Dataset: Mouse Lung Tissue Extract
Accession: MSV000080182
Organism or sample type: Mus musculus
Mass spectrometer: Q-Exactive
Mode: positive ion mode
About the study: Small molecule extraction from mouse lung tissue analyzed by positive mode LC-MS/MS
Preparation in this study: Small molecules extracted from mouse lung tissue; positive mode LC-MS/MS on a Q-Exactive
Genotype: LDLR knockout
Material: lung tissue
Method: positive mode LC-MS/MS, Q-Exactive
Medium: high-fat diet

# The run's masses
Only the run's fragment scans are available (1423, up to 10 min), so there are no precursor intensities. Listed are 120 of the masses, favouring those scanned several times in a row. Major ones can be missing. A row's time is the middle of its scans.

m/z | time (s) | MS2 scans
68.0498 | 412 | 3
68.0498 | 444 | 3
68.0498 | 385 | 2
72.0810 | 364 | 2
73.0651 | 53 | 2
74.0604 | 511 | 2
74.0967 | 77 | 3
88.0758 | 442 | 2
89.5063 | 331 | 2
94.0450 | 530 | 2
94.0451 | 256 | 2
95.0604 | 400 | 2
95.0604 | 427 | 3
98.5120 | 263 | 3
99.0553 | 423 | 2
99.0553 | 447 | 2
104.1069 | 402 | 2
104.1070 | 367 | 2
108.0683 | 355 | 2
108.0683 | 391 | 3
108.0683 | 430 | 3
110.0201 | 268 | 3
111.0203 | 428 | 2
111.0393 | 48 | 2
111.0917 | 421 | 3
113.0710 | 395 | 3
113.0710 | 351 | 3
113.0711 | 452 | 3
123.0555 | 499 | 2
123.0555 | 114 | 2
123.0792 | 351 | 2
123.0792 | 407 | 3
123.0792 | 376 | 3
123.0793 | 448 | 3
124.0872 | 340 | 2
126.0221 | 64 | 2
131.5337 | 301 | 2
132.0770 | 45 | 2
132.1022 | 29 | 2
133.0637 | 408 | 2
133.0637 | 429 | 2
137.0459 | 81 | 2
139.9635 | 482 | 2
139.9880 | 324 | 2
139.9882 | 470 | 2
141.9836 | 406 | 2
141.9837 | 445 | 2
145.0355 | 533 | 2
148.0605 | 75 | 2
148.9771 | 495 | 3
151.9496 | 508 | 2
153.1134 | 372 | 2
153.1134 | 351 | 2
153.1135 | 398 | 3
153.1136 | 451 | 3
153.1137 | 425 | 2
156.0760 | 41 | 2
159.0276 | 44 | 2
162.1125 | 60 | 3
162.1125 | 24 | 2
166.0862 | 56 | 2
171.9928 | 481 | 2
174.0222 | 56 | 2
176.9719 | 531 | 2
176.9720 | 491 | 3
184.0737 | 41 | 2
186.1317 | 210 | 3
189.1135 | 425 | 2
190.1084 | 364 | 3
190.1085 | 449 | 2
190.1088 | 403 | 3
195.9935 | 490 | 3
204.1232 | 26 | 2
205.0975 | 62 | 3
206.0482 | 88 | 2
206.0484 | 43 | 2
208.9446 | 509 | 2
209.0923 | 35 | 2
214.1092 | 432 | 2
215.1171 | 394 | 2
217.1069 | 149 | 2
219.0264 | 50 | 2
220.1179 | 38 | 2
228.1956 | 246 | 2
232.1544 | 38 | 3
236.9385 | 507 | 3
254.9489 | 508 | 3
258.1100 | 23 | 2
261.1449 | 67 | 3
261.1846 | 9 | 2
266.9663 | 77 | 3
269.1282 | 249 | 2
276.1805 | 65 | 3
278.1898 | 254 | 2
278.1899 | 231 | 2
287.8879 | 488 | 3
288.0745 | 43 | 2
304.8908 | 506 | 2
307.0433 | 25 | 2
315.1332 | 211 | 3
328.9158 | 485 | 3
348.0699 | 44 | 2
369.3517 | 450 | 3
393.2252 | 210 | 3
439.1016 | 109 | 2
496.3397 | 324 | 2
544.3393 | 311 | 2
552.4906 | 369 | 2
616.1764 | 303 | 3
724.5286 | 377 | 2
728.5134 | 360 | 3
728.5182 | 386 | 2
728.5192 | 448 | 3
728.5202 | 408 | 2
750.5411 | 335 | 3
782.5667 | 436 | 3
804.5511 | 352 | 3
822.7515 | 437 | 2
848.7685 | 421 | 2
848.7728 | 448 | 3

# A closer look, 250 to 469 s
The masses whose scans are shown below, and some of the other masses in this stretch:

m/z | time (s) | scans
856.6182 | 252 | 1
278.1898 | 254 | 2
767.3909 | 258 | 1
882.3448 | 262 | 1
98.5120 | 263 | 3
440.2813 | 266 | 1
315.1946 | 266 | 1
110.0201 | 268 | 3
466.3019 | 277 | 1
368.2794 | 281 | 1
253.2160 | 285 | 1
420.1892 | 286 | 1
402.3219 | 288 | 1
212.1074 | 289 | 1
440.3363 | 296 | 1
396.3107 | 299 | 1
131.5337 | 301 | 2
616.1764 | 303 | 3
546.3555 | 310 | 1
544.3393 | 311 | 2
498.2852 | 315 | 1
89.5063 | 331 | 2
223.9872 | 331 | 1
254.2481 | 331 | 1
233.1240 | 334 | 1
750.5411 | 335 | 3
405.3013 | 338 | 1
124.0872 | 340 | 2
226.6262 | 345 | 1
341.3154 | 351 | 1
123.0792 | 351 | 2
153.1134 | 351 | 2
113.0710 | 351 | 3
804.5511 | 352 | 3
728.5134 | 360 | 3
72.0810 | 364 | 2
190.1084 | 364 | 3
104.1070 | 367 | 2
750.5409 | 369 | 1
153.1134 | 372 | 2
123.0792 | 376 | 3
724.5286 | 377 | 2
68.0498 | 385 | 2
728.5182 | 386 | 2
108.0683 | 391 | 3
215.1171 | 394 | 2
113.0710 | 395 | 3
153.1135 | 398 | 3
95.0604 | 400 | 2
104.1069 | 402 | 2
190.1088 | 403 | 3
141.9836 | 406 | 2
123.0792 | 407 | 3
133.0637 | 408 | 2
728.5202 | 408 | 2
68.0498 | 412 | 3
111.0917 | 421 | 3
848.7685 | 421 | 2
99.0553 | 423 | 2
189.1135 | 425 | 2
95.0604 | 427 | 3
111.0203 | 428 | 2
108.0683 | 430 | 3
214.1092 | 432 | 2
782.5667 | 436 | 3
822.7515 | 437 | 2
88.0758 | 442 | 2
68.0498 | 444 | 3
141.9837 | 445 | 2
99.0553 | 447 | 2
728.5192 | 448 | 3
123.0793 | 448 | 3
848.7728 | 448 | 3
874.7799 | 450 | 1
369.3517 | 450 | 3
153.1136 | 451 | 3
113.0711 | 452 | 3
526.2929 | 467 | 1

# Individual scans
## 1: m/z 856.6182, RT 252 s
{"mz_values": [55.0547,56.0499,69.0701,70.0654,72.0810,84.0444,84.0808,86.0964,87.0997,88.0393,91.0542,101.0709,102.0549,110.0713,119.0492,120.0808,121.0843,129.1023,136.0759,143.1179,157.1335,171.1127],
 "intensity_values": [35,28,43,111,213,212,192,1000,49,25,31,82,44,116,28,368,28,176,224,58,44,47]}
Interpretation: Small ions: 120.0808 C8H10N+, 101.0709 C4H9N2O+, 86.0964 C5H12N+, 84.0808 C5H10N+, 84.0444 C4H6NO+, 72.0810 C4H10N+, 70.0654 C4H8N+. No confident formula. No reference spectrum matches.

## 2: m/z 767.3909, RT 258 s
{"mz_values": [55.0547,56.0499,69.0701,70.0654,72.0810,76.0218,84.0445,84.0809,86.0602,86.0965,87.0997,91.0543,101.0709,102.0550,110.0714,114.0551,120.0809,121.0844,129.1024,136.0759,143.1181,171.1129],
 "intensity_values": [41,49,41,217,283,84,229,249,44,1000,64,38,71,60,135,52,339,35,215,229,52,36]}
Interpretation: Small ions: 120.0809 C8H10N+, 114.0551 C5H8NO2+, 102.0550 C4H8NO2+, 101.0709 C4H9N2O+, 86.0965 C5H12N+, 84.0809 C5H10N+, 84.0445 C4H6NO+, 72.0810 C4H10N+, 70.0654 C4H8N+. No confident formula. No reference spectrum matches.

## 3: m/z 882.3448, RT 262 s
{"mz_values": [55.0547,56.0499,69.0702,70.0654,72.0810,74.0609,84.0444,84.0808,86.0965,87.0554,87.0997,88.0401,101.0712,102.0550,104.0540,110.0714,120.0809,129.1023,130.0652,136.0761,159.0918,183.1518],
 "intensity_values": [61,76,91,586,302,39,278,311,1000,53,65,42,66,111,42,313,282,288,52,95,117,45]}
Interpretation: Small ions: 130.0652 C9H8N+, 120.0809 C8H10N+, 102.0550 C4H8NO2+, 101.0712 C4H9N2O+, 87.0554 C3H7N2O+, 86.0965 C5H12N+, 84.0808 C5H10N+, 84.0444 C4H6NO+, 72.0810 C4H10N+, 70.0654 C4H8N+, 69.0702 C5H9+, 56.0499 C3H6N+, 55.0547 C4H7+. No confident formula. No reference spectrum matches.

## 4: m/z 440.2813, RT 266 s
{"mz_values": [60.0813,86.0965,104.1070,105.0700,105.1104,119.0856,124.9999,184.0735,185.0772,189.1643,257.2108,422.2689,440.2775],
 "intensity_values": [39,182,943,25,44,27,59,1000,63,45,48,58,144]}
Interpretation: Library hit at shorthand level: LPC 12:0 | C20H42NO7P | [M+H]+. Class: lysophosphatidylcholine.
Peak formulas, by exact mass:
86.0965 C5H12N+
104.1070 C5H14NO+
124.9999 C2H6O4P+
184.0735 C5H15NO4P+
257.2108 C15H29O3+
440.2775 precursor

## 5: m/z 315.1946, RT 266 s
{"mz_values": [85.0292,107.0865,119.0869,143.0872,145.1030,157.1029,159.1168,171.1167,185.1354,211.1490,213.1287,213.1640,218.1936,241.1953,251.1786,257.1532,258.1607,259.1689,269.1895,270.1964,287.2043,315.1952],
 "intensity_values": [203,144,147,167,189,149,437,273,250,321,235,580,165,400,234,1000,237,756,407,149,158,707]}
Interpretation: Ion formula C20H27O3+; adduct and structure open. Estimated probability 1.00.
Peak formulas, by exact mass:
85.0292 C4H5O2+
107.0865 C8H11+
119.0869 C9H11+
159.1168 C12H15+
171.1167 C13H15+
211.1490 C16H19+
213.1287 C15H17O+
213.1640 C16H21+
241.1953 C18H25+ loss of C2H2O3
251.1786 C19H23+ loss of CH2O2 + H2O
257.1532 C17H21O2+ loss of C3H6O
259.1689 C17H23O2+ loss of C3H4O
269.1895 C19H25O+ loss of CH2O2
315.1952 precursor

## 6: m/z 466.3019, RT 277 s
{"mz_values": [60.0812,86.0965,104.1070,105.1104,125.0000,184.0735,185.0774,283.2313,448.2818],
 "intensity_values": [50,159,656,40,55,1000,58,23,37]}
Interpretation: Small ions: 104.1070 C5H14NO+, 86.0965 C5H12N+, 60.0812 C3H10N+. No confident formula. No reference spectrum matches.

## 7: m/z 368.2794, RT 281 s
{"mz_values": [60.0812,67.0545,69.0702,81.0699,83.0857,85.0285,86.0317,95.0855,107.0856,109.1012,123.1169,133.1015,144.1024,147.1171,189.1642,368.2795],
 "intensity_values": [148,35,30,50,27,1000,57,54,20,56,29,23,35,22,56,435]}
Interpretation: CAR 14:2, C21H37NO4, [M+H]+; acylcarnitine by its class-specific fragments.
Peak formulas, by exact mass:
60.0812 C3H10N+
81.0699 C6H9+
85.0285 C4H5O2+
95.0855 C7H11+
109.1012 C8H13+
189.1642 C14H21+
368.2795 precursor

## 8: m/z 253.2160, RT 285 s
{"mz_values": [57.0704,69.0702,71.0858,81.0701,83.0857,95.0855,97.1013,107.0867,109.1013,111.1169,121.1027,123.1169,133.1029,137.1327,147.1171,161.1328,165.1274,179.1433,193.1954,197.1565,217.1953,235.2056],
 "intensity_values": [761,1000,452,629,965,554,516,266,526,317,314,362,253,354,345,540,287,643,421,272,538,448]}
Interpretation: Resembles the [M+H-H2O]+ spectrum of 12-Hydroxy lauric acid (O=C(O)CCCCCCCCCCCO, m/z 199.1693); the precursor differs by +C4H6. Ion formula C16H29O2+. The link is tentative.
Peak formulas, by exact mass:
57.0704 C4H9+
69.0702 C5H9+
71.0858 C5H11+
81.0701 C6H9+
83.0857 C6H11+
95.0855 C7H11+
97.1013 C7H13+
107.0867 C8H11+
109.1013 C8H13+
111.1169 C8H15+
123.1169 C9H15+
137.1327 C10H17+
165.1274 C11H17O+ loss of C5H12O
179.1433 C12H19O+ loss of C4H10O
193.1954 C14H25+ loss of C2H4O2
217.1953 C16H25+ loss of 2 H2O
235.2056 C16H27O+ loss of H2O

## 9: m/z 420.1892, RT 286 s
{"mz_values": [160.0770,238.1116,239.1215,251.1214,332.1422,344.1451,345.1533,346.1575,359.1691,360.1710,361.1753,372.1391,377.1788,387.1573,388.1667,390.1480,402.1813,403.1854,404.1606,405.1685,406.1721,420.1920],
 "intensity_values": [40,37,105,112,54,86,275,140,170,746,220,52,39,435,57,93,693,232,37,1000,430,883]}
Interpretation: C24H26N3O4+; most likely C24H25N3O4 as [M+H]+. No structure assigned. Estimated probability 0.90. Class: Tetrapyrroles and derivatives.
Peak formulas, by exact mass:
160.0770 C10H10NO+
332.1422 C20H18N3O2+ loss of C4H8O2
346.1575 C21H20N3O2+ loss of C3H6O2
360.1710 C22H22N3O2+ loss of C2H4O2
388.1667 C23H22N3O3+ loss of CH4O
390.1480 C22H20N3O4+ loss of C2H6
402.1813 C24H24N3O3+ loss of H2O
420.1920 precursor

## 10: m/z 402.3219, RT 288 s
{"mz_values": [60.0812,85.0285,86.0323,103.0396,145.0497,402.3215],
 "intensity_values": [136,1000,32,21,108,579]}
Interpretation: Fragments are those of a acylcarnitine. Mass fits CAR 15:0;O, C22H43NO5, as [M+H]+.
Peak formulas, by exact mass:
60.0812 C3H10N+
85.0285 C4H5O2+
145.0497 C6H9O4+
402.3215 precursor

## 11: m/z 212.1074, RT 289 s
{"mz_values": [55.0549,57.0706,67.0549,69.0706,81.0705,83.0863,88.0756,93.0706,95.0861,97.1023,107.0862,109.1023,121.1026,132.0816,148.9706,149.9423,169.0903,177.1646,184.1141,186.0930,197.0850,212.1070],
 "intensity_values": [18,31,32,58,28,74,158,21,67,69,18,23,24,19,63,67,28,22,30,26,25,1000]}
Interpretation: Ranked ion formulas (unconfirmed): C14H14NO+, score 0.79. If C14H14NO+: peaks explained: 186.0930 C12H12NO+, 132.0816 C9H10N+, 107.0862 C8H11+, 93.0706 C7H9+, 81.0705 C6H9+, 69.0706 C5H9+, 67.0549 C5H7+, 57.0706 C4H9+, 55.0549 C4H7+. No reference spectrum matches.

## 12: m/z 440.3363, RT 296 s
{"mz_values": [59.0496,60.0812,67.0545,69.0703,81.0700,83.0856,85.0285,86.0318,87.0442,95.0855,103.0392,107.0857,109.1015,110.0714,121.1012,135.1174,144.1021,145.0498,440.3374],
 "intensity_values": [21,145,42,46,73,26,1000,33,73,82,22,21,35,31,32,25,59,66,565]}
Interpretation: Lipid: CAR 18:2;O (C25H45NO5, [M+H]+). The places of the oxygens and of any double bond are not determined.
Peak formulas, by exact mass:
60.0812 C3H10N+
67.0545 C5H7+
69.0703 C5H9+
81.0700 C6H9+
85.0285 C4H5O2+
87.0442 C4H7O2+
95.0855 C7H11+
144.1021 C7H14NO2+
145.0498 C6H9O4+
440.3374 precursor

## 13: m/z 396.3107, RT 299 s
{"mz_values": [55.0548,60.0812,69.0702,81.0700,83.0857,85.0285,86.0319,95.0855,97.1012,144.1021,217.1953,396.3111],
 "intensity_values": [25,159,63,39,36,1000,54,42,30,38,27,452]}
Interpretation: Ion formula C23H42NO4+; adduct and structure open. Estimated probability 1.00. Class: Fatty Acyls.
Peak formulas, by exact mass:
60.0812 C3H10N+
69.0702 C5H9+
85.0285 C4H5O2+
95.0855 C7H11+
396.3111 precursor

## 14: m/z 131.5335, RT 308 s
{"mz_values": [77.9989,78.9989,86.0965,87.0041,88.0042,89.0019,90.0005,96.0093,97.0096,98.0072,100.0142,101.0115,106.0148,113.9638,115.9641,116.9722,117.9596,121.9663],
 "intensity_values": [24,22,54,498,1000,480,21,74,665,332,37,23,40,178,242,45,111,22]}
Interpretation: No confident formula. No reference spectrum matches.

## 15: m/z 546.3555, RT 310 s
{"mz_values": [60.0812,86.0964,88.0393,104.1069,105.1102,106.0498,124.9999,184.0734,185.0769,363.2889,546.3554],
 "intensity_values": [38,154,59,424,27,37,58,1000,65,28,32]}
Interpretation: Lipid: LPC 20:3 (C28H52NO7P, [M+H]+). Double-bond position and branching are not determined.
Peak formulas, by exact mass:
86.0964 C5H12N+
88.0393 C3H6NO2+
104.1069 C5H14NO+
124.9999 C2H6O4P+
184.0734 C5H15NO4P+
546.3554 precursor

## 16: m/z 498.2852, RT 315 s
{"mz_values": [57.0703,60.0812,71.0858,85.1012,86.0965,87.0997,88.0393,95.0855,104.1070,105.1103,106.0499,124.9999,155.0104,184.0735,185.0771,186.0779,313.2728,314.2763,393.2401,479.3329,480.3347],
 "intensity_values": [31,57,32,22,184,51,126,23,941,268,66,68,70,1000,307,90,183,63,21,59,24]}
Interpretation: Small ions: 106.0499 C3H8NO3+, 104.1070 C5H14NO+, 88.0393 C3H6NO2+, 86.0965 C5H12N+, 60.0812 C3H10N+. No confident formula. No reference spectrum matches.

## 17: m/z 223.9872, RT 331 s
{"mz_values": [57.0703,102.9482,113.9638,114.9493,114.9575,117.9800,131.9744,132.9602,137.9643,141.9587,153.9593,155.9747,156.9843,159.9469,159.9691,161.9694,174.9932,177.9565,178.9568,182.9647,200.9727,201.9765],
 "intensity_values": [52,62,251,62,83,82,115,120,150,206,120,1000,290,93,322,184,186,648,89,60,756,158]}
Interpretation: Likely inorganic or metal-containing ion. Estimated probability 0.80.

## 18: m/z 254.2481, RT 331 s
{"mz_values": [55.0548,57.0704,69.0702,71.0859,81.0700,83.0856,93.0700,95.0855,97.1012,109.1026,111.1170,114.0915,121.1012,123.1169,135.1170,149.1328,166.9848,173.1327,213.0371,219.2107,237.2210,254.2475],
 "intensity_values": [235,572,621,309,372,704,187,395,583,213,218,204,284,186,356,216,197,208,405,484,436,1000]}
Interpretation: C16H32NO+; most likely C16H31NO as [M+H]+. No structure assigned. Estimated probability 0.74. Class: Fatty Acyls.
Peak formulas, by exact mass:
55.0548 C4H7+
57.0704 C4H9+
69.0702 C5H9+
71.0859 C5H11+
81.0700 C6H9+
83.0856 C6H11+
93.0700 C7H9+
95.0855 C7H11+
97.1012 C7H13+
109.1026 C8H13+
111.1170 C8H15+
114.0915 C6H12NO+
121.1012 C9H13+
123.1169 C9H15+
135.1170 C10H15+
219.2107 C16H27+ loss of H2O + NH3
237.2210 C16H29O+ loss of NH3
254.2475 precursor

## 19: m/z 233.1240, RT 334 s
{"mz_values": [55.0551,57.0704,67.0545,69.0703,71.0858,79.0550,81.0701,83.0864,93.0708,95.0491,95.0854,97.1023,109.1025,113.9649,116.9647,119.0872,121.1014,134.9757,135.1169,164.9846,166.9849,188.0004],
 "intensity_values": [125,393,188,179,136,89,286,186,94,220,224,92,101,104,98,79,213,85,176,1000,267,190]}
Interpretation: Small ions: 95.0854 C7H11+. No confident formula. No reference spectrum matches.

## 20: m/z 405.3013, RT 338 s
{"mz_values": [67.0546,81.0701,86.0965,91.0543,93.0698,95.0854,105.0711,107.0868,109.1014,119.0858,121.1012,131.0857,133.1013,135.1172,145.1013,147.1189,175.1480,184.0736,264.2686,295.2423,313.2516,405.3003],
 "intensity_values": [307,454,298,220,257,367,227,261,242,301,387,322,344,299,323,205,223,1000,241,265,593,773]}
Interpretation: Small ions: 145.1013 C11H13+, 135.1172 C10H15+, 133.1013 C10H13+, 131.0857 C10H11+, 121.1012 C9H13+, 119.0858 C9H11+, 109.1014 C8H13+, 107.0868 C8H11+, 105.0711 C8H9+, 95.0854 C7H11+, 93.0698 C7H9+, 91.0543 C7H7+, 86.0965 C5H12N+, 81.0701 C6H9+, 67.0546 C5H7+. Ranked ion formulas (unconfirmed): C26H37N4+, score 0.11. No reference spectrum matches.

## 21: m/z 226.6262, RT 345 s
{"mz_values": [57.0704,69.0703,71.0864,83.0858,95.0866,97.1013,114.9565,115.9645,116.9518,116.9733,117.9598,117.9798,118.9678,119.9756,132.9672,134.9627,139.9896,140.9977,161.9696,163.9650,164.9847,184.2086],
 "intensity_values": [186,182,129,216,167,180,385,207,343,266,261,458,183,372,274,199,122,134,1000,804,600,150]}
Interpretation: No confident formula. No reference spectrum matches.

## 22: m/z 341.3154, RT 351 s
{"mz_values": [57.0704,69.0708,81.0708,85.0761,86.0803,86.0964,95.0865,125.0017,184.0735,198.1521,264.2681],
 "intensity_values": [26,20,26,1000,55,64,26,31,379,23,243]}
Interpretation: Small ions: 86.0964 C5H12N+, 85.0761 C4H9N2+. No confident formula. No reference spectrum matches.

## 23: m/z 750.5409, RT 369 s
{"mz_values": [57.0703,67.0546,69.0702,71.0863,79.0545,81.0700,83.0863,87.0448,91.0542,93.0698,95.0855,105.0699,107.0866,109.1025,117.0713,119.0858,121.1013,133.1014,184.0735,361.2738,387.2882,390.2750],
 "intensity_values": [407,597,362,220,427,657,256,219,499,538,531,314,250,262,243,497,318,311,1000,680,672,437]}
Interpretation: Best ion formula, uncertain: C43H77NO7P+. Estimated probability 0.86.
Peak formulas, by exact mass:
57.0703 C4H9+
67.0546 C5H7+
69.0702 C5H9+
71.0863 C5H11+
79.0545 C6H7+
81.0700 C6H9+
83.0863 C6H11+
87.0448 C4H7O2+
91.0542 C7H7+
93.0698 C7H9+
95.0855 C7H11+
105.0699 C8H9+
107.0866 C8H11+
109.1025 C8H13+
117.0713 C9H9+
119.0858 C9H11+
121.1013 C9H13+
133.1014 C10H13+
184.0735 C5H15NO4P+
361.2738 C23H37O3+
387.2882 C25H39O3+
390.2750 C20H41NO4P+

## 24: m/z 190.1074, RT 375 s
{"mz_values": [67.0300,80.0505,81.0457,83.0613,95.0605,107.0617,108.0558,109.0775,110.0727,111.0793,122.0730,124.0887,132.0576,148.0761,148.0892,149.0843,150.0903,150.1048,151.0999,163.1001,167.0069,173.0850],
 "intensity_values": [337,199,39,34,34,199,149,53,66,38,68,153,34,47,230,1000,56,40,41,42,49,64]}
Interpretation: Best ion formula, uncertain: C9H12N5+. This ion alone may not settle the call. Some main peaks are unassigned, so the spectrum may be mixed.

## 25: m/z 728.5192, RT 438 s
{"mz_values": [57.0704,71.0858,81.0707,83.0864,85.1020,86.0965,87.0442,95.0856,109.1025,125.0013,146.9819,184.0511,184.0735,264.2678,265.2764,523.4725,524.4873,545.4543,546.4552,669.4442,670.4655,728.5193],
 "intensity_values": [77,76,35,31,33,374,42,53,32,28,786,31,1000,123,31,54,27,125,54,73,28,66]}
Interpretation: Best ion formula, uncertain: C38H76NNaO8P+. Estimated probability 0.87. Class: Glycerophospholipids.
Peak formulas, by exact mass:
57.0704 C4H9+
71.0858 C5H11+
86.0965 C5H12N+
87.0442 C4H7O2+
95.0856 C7H11+
146.9819 C2H5NaO4P+
669.4442 C35H67NaO8P+ loss of C3H9N
728.5193 precursor

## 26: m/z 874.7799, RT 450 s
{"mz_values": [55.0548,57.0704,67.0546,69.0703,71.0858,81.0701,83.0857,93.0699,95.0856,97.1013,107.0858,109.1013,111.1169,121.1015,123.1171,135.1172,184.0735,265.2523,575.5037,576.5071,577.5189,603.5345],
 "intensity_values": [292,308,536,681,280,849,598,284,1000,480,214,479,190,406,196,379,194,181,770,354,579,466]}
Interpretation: Best ion formula, uncertain: C55H104NO6+.
Peak formulas, by exact mass:
55.0548 C4H7+
57.0704 C4H9+
67.0546 C5H7+
69.0703 C5H9+
71.0858 C5H11+
81.0701 C6H9+
83.0857 C6H11+
93.0699 C7H9+
95.0856 C7H11+
97.1013 C7H13+
107.0858 C8H11+
109.1013 C8H13+
111.1169 C8H15+
121.1015 C9H13+
123.1171 C9H15+
135.1172 C10H15+
265.2523 C18H33O+
575.5037 C37H67O4+
577.5189 C37H69O4+
603.5345 C39H71O4+

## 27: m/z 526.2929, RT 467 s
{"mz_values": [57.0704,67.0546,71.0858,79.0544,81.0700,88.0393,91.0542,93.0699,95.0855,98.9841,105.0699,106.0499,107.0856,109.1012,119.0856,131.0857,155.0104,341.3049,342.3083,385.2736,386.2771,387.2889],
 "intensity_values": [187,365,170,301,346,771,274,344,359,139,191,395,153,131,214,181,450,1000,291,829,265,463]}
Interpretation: Ion formula C27H45NO7P+; adduct and structure open. Estimated probability 0.96. Class: Glycerophospholipids. This scan alone may not settle the call.
Peak formulas, by exact mass:
57.0704 C4H9+
67.0546 C5H7+
71.0858 C5H11+
79.0544 C6H7+
81.0700 C6H9+
88.0393 C3H6NO2+
91.0542 C7H7+
93.0699 C7H9+
95.0855 C7H11+
98.9841 H4O4P+
105.0699 C8H9+
106.0499 C3H8NO3+
107.0856 C8H11+
109.1012 C8H13+
119.0856 C9H11+
131.0857 C10H11+
155.0104 C3H8O5P+
341.3049 C21H41O3+
385.2736 C25H37O3+
387.2889 C25H39O3+

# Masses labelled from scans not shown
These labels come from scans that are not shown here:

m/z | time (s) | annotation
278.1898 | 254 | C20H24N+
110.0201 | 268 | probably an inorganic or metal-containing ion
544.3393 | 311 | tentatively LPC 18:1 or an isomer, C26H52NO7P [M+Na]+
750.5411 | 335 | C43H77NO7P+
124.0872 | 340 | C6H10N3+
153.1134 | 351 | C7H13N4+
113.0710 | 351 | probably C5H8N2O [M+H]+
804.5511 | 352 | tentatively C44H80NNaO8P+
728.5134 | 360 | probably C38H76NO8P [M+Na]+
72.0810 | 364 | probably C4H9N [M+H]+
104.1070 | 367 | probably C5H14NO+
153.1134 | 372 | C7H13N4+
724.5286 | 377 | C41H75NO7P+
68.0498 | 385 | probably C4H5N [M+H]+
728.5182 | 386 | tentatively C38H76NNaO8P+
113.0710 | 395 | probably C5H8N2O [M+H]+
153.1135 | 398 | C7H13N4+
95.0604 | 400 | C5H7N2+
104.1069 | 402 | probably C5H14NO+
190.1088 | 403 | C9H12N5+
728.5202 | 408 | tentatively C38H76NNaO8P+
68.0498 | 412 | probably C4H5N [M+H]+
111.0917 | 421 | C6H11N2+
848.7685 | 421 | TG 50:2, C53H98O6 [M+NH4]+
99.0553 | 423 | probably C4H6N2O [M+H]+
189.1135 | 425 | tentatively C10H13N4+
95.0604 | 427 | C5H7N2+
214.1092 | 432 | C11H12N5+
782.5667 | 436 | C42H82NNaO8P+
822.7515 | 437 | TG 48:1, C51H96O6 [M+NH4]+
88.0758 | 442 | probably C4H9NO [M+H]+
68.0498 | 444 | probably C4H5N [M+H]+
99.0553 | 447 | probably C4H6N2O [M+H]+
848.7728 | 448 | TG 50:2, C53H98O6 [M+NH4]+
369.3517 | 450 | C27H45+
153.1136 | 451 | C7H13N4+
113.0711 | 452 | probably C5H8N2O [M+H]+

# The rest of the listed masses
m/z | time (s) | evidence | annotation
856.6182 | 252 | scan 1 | unknown
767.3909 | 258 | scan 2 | unknown
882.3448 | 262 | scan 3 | unknown
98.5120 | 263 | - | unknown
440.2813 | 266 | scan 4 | putatively LPC 12:0, C20H42NO7P [M+H]+, often an added standard
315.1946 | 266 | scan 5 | C20H27O3+
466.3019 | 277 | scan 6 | unknown
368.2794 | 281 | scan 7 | CAR 14:2, C21H37NO4 [M+H]+
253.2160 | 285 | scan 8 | C16H29O2+
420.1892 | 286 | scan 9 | probably C24H25N3O4 [M+H]+
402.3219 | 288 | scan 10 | CAR 15:0;O, C22H43NO5 [M+H]+
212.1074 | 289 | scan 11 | unknown
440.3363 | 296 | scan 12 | CAR 18:2;O, C25H45NO5 [M+H]+
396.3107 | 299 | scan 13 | C23H42NO4+
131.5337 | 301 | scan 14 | unknown
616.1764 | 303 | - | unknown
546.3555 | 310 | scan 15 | LPC 20:3, C28H52NO7P [M+H]+
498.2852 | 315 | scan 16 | unknown
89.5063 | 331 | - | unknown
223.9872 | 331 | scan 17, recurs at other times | probably an inorganic or metal-containing ion (perhaps background, or a peak's tail)
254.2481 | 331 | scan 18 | probably C16H31NO [M+H]+
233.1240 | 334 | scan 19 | unknown
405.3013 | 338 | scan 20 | unknown
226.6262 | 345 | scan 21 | unknown
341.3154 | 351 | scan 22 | unknown
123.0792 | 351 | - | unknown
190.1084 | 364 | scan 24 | tentatively C9H12N5+ (the spectrum may be mixed)
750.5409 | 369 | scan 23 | tentatively C43H77NO7P+
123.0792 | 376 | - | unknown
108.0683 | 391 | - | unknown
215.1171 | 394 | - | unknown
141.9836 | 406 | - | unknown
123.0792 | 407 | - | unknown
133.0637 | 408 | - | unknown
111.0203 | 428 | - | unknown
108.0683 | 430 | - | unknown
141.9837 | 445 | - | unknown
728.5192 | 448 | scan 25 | tentatively C38H76NNaO8P+
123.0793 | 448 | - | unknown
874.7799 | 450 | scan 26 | tentatively C55H104NO6+
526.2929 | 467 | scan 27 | probably C27H45NO7P+